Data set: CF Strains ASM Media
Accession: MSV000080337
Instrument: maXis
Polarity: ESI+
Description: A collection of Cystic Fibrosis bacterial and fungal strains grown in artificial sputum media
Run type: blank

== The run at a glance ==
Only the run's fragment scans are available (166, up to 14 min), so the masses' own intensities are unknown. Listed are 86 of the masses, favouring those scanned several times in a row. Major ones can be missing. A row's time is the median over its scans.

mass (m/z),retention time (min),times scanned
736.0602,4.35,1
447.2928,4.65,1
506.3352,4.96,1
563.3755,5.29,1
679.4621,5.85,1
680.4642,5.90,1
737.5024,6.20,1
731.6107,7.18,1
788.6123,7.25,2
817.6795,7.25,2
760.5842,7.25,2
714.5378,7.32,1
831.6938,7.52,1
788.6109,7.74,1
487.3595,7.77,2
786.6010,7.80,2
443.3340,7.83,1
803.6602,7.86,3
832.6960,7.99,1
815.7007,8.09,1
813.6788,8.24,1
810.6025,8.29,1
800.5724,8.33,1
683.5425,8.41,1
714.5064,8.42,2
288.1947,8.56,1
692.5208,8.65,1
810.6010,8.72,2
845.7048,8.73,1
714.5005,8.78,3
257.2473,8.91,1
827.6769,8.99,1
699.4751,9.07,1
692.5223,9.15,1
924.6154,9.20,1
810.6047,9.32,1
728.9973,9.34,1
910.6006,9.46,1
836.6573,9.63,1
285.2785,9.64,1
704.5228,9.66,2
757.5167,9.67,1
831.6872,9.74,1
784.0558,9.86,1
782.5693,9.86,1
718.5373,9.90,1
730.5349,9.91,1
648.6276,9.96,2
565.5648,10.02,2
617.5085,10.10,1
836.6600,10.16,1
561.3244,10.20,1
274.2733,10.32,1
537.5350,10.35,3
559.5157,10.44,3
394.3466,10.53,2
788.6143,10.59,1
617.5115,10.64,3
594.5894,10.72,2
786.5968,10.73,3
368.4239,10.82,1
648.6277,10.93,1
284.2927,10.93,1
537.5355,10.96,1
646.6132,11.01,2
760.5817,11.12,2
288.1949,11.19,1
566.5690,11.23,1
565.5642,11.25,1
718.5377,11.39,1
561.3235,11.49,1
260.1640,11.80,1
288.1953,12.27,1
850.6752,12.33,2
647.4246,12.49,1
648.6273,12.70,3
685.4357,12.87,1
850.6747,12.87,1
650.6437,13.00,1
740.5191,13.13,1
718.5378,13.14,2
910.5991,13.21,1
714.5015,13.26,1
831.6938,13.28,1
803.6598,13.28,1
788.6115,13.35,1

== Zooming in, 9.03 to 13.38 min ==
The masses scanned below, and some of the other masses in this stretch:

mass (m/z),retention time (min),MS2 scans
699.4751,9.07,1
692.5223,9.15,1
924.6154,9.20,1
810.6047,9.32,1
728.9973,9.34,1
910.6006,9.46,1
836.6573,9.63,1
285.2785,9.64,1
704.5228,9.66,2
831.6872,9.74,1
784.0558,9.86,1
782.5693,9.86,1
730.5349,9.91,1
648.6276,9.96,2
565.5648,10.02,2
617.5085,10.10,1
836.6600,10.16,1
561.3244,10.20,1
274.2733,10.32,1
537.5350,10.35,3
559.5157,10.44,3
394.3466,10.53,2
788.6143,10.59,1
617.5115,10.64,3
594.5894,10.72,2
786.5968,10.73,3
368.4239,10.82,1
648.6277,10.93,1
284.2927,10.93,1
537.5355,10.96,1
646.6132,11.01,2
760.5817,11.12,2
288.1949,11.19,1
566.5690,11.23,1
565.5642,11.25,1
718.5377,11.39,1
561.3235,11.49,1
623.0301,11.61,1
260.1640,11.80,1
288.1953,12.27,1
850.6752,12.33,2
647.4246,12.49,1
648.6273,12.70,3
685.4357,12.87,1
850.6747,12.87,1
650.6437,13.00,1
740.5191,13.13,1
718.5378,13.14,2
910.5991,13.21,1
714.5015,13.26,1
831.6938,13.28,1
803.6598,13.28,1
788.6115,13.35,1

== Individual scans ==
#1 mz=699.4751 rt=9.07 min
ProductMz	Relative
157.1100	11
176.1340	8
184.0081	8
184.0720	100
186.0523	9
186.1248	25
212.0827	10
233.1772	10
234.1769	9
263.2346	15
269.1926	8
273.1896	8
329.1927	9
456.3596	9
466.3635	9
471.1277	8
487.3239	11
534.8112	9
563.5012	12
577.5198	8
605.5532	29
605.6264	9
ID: Tentative composition C37H68N2O8P+.
Assigned peaks: 186.0523 = C4H13NO5P+; 263.2346 = C13H31N2O3+; 456.3596 = C26H51NO3P+; 466.3635 = C24H53NO5P+

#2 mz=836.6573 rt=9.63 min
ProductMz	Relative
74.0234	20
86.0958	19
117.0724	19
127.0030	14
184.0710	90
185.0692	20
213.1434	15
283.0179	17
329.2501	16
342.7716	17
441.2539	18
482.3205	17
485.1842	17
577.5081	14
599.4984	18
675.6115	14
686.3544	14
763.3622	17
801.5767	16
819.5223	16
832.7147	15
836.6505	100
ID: By mass alone: 127.0030 C5H3O4+, 86.0958 C5H12N+, 74.0234 C2H4NO2+. No formula scored well. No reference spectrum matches.

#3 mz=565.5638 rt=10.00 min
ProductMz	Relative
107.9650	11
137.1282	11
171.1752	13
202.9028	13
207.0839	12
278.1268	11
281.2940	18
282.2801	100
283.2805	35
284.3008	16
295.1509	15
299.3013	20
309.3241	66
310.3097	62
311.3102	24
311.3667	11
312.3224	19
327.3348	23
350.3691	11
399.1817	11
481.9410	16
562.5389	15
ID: [M+H]+ of C36H72N2O2; a weak lead is N-[2-(hexadecanoylamino)ethyl]octadecanamide, CCCCCCCCCCCCCCCCCC(=O)NCCNC(=O)CCCCCCCCCCCCCCC or something close to it. A better scan would help confirm this.
Assigned peaks: 171.1752 = C11H23O+; 281.2940 = C18H37N2+; 282.2801 = C18H36NO+; 309.3241 = C20H41N2+; 310.3097 = C20H40NO+; 311.3667 = C22H47+; 327.3348 = C20H43N2O+

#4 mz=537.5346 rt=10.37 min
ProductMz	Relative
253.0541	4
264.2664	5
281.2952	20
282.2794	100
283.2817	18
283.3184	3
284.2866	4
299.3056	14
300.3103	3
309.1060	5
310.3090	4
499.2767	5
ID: [M+H]+ of C34H68N2O2; a weak lead is N-[2-(hexadecanoylamino)ethyl]hexadecanamide, CCCCCCCCCCCCCCCC(=O)NCCNC(=O)CCCCCCCCCCCCCCC or something close to it.
Assigned peaks: 264.2664 = C18H34N+; 281.2952 = C18H37N2+; 282.2794 = C18H36NO+; 299.3056 = C18H39N2O+

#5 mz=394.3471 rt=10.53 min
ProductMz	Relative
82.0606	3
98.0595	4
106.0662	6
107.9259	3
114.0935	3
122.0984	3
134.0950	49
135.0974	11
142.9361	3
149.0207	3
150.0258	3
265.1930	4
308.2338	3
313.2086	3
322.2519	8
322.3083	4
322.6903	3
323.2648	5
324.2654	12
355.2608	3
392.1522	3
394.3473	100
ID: Likely formula C28H43N ([M+H]+, ion C28H44N+).

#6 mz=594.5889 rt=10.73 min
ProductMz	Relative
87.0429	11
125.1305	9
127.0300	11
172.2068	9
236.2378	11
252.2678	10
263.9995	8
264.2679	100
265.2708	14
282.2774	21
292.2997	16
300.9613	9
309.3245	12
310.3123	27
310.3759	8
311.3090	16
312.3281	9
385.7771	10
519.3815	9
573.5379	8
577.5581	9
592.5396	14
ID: By mass alone: 172.2068 C11H26N+, 87.0429 C4H7O2+. No formula scored well. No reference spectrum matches.

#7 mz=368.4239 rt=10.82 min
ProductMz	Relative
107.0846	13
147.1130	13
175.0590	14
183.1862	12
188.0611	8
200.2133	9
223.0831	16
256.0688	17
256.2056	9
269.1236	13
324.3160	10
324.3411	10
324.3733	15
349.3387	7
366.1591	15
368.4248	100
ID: Tentative composition C25H54N+. A better scan would help confirm this.

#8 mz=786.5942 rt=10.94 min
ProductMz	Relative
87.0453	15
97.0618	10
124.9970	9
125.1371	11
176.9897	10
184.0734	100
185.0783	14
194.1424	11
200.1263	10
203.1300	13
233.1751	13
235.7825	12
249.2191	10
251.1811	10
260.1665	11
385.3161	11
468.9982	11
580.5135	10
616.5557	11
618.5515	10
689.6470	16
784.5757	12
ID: The ion is C44H85NO8P+. A better scan would help confirm this.
Assigned peaks: 87.0453 = C4H7O2+; 233.1751 = C12H25O4+; 251.1811 = C19H23+; 260.1665 = C16H22NO2+

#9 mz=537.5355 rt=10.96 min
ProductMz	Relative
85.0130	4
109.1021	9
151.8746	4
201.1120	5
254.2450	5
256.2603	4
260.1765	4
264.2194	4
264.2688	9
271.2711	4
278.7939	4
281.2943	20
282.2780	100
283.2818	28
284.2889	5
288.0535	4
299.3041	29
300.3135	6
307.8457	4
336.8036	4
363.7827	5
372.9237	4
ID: [M+H]+ of C34H68N2O2; a weak lead is N-[2-(hexadecanoylamino)ethyl]hexadecanamide, CCCCCCCCCCCCCCCC(=O)NCCNC(=O)CCCCCCCCCCCCCCC or something close to it. Likely class: Fatty Acyls.
Assigned peaks: 109.1021 = C8H13+; 264.2688 = C18H34N+; 281.2943 = C18H37N2+; 282.2780 = C18H36NO+; 299.3041 = C18H39N2O+

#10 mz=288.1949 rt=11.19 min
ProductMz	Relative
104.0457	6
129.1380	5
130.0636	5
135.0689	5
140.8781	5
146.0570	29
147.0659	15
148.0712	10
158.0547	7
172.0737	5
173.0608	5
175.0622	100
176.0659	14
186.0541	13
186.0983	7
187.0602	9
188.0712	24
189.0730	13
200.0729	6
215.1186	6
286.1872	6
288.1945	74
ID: The ion is C18H26NO2+. A better scan would help confirm this.
Assigned peaks: 173.0608 = C11H9O2+; 188.0712 = C11H10NO2+

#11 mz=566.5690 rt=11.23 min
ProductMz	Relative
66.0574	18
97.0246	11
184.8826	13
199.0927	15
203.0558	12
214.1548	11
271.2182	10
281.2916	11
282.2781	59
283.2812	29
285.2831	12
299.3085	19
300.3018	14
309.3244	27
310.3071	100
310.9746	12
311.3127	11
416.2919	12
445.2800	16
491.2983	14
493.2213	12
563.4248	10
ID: Tentative composition C36H73N2O2+. The selected precursor is its M+1 isotope peak.

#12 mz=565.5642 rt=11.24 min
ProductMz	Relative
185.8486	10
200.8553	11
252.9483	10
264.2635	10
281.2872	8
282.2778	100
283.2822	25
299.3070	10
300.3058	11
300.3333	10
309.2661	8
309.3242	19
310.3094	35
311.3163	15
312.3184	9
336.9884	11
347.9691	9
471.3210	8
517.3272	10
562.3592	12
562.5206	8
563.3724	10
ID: Tentative composition C36H73N2O2+. A better scan would help confirm this.
Chance of each structure for C36H72N2O2 [M+H]+: N-[2-(hexadecanoylamino)ethyl]octadecanamide, CCCCCCCCCCCCCCCCCC(=O)NCCNC(=O)CCCCCCCCCCCCCCC, p=0.23; N-[4-(hexadecanoylamino)butyl]hexadecanamide, CCCCCCCCCCCCCCCC(=O)NCCCCNC(=O)CCCCCCCCCCCCCCC, p=0.07; not listed, p=0.70
Assigned peaks: 282.2778 = C18H36NO+; 299.3070 = C18H39N2O+; 309.3242 = C20H41N2+; 310.3094 = C20H40NO+

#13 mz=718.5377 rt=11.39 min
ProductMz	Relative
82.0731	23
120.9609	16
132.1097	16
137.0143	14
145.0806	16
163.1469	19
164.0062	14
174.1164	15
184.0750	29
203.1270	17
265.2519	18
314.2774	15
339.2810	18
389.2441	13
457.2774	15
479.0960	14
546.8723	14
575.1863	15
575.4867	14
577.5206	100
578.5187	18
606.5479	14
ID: Tentative composition C39H77NO8P+. Likely class: Glycerophospholipids.
Assigned peaks: 163.1469 = C12H19+; 203.1270 = C10H19O4+; 265.2519 = C18H33O+; 389.2441 = C20H38O5P+; 577.5206 = C37H69O4+; 606.5479 = C38H72NO4+

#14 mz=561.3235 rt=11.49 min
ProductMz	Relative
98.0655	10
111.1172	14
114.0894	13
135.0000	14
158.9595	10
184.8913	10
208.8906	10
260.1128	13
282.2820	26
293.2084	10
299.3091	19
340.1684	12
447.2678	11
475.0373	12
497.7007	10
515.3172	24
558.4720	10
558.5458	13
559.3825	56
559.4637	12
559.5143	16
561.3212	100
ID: Mass differences fit CH2O2 to 515.3172. By mass alone: 111.1172 C8H15+. No formula scored well. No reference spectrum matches.

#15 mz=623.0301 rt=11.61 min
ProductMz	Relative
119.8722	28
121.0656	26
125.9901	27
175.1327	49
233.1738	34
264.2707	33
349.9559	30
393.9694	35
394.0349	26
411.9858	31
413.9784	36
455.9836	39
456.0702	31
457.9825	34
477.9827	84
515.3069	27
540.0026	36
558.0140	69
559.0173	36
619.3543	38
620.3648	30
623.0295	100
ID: Mass differences fit CH2O2 + H2O to 559.0173. By mass alone: 121.0656 C8H9O+. No formula scored well. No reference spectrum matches.

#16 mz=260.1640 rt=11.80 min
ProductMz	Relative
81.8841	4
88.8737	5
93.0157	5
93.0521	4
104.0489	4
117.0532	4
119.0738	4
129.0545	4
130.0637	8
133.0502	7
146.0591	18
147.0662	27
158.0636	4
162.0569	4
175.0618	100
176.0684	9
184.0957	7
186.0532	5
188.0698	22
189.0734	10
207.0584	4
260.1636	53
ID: [M+H]+ of C16H21NO2; a weak lead is 2-heptyl-3-hydroxy-4(1H)-Quinolone, CCCCCCCc1nc2ccccc2c(O)c1O or something close to it. A better scan would help confirm this.
Chance of each structure for C16H21NO2 [M+H]+: 2-heptyl-3-hydroxy-4(1H)-Quinolone, CCCCCCCc1nc2ccccc2c(O)c1O, p=0.39; not listed, p=0.61
Assigned peaks: 104.0489 = C7H6N+; 146.0591 = C9H8NO+; 188.0698 = C11H10NO2+ loss of C5H12; 260.1636 = C16H22NO2+ precursor

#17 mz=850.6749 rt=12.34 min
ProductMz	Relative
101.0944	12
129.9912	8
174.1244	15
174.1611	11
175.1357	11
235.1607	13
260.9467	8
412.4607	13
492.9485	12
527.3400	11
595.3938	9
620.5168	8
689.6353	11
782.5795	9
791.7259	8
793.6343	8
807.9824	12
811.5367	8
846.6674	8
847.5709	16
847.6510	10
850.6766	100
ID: The ion is C48H93NNaO9+. Another ion of the same compound would help confirm this.

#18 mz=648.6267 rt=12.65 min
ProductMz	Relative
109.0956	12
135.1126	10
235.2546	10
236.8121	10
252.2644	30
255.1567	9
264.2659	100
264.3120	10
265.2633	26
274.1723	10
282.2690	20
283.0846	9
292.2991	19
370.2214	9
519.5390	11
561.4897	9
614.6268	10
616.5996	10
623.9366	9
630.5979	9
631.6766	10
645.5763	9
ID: Tentative composition C42H82NO3+. Much of the strong signal is not assigned to this ion.

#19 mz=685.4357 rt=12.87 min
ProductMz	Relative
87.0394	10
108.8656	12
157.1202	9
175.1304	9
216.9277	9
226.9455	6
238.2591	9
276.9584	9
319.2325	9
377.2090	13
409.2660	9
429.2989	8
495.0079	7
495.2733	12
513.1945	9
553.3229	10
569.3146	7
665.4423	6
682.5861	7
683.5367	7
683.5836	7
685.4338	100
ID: The ion is C42H63NaO4P+. Another ion of the same compound would help confirm this.

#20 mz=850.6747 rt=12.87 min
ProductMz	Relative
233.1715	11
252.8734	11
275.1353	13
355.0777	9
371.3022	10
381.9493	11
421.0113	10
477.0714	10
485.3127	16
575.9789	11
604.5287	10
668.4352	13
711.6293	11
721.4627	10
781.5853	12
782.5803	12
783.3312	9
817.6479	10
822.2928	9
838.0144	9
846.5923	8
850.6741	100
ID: Tentative composition C48H93NNaO9+. Another ion of the same compound would help confirm this.

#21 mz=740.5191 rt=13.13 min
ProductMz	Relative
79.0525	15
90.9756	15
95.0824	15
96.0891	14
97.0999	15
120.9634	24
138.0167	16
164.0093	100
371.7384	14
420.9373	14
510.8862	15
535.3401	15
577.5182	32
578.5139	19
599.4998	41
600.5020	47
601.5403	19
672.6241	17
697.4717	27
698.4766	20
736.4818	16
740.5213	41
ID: Likely formula C39H76NO8P ([M+Na]+, ion C39H76NNaO8P+).

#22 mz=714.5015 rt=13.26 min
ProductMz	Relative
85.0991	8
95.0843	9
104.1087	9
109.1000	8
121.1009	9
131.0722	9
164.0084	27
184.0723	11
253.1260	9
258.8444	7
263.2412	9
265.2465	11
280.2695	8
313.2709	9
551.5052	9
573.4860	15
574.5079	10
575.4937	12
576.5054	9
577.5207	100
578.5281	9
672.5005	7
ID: Tentative composition C39H73NO8P+. A better scan would help confirm this.
Assigned peaks: 95.0843 = C7H11+; 109.1000 = C8H13+; 121.1009 = C9H13+; 551.5052 = C35H67O4+; 573.4860 = C37H65O4+; 577.5207 = C37H69O4+; 672.5005 = C37H71NO7P+ loss of C2H2O

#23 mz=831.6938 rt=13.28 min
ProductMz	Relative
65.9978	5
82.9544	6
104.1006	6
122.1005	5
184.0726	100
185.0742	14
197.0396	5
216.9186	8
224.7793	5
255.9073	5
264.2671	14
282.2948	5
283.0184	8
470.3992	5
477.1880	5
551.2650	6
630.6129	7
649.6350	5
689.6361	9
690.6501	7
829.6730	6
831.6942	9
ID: Likely the lipid SM 42:1;O3 (C47H95N2O7P, [M+H]+).
Assigned peaks: 65.9978 = C3NO+; 264.2671 = C18H34N+; 649.6350 = C45H81N2+; 690.6501 = C41H89NO4P+; 831.6942 = C47H96N2O7P+ precursor

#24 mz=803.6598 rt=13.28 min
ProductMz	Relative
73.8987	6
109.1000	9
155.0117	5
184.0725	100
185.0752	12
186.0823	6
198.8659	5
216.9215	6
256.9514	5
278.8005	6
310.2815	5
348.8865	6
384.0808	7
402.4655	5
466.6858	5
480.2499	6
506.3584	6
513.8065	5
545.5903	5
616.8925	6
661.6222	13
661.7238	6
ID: Tentatively the lipid SM 40:1;O3 (C45H91N2O7P, [M+H]+). A better scan would help confirm this.
Assigned peaks: 109.1000 = C8H13+; 506.3584 = C26H53NO6P+

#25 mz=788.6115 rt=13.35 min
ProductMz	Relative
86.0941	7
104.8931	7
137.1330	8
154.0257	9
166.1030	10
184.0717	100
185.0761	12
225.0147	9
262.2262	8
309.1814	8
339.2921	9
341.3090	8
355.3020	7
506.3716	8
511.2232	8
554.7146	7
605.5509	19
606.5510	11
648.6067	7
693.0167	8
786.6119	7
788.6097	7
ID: Tentative composition C44H87NO8P+.
Assigned peaks: 137.1330 = C10H17+; 154.0257 = C3H9NO4P+; 225.0147 = C6H10O7P+; 309.1814 = C14H30O5P+; 355.3020 = C25H39O+; 605.5509 = C39H73O4+; 648.6067 = C38H83NO4P+; 788.6097 = C44H87NO8P+ precursor

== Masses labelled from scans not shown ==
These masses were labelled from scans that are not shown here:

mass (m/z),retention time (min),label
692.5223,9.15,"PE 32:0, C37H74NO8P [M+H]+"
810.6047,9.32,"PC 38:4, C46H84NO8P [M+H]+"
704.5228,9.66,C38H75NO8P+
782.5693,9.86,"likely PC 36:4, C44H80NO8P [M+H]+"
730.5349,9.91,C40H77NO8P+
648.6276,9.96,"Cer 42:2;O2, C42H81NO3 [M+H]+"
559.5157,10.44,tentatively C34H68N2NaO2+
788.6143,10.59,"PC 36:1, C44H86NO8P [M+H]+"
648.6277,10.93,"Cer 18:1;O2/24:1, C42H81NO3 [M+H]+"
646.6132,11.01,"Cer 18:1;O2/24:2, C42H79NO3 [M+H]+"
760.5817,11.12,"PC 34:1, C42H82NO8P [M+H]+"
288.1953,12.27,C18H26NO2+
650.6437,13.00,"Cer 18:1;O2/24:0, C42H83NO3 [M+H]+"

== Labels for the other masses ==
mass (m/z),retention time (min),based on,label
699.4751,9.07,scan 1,tentatively C37H68N2O8P+
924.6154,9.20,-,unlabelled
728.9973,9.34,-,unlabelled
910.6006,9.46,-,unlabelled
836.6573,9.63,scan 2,unlabelled
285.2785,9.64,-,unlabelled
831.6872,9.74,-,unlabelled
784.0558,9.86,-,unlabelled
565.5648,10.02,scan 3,"tentatively N-[2-(hexadecanoylamino)ethyl]octadecanamide or an isomer, C36H72N2O2 [M+H]+, usually a lab contaminant"
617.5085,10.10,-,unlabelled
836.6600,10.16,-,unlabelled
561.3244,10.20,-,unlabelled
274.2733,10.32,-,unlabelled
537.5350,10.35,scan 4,"tentatively N-[2-(hexadecanoylamino)ethyl]hexadecanamide or an isomer, C34H68N2O2 [M+H]+, usually a lab contaminant"
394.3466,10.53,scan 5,probably C28H43N [M+H]+
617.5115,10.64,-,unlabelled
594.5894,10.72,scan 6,unlabelled
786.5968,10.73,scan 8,probably C44H85NO8P+
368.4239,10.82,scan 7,tentatively C25H54N+
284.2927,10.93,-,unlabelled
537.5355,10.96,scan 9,"tentatively N-[2-(hexadecanoylamino)ethyl]hexadecanamide or an isomer, C34H68N2O2 [M+H]+, usually a lab contaminant"
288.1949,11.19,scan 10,probably C18H26NO2+
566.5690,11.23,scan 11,perhaps an isotope peak of C36H73N2O2+
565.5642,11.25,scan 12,tentatively C36H73N2O2+
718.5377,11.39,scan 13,tentatively C39H77NO8P+
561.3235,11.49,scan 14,unlabelled
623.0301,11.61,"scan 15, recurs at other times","unlabelled (perhaps background, or a peak's tail)"
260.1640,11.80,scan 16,"tentatively 2-heptyl-3-hydroxy-4(1H)-Quinolone or an isomer, C16H21NO2 [M+H]+"
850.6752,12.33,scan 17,probably C48H93NNaO9+
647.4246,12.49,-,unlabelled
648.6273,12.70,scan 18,tentatively C42H82NO3+ (the spectrum may be mixed)
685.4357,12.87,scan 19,probably C42H63NaO4P+
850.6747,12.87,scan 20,tentatively C48H93NNaO9+
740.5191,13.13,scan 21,probably C39H76NO8P [M+Na]+
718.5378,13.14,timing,probably [M+H]+ of the molecule that gives 740.5191 (C39H76NO8P)
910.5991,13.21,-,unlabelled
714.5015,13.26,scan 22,tentatively C39H73NO8P+
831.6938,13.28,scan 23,"likely SM 42:1;O3, C47H95N2O7P [M+H]+"
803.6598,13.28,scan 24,"tentatively SM 40:1;O3, C45H91N2O7P [M+H]+"
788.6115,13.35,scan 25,tentatively C44H87NO8P+

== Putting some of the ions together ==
- At 13.13 min, 2 masses probably come from one molecule, C39H76NO8P: 740.5191 [M+Na]+ and 718.5378 [M+H]+.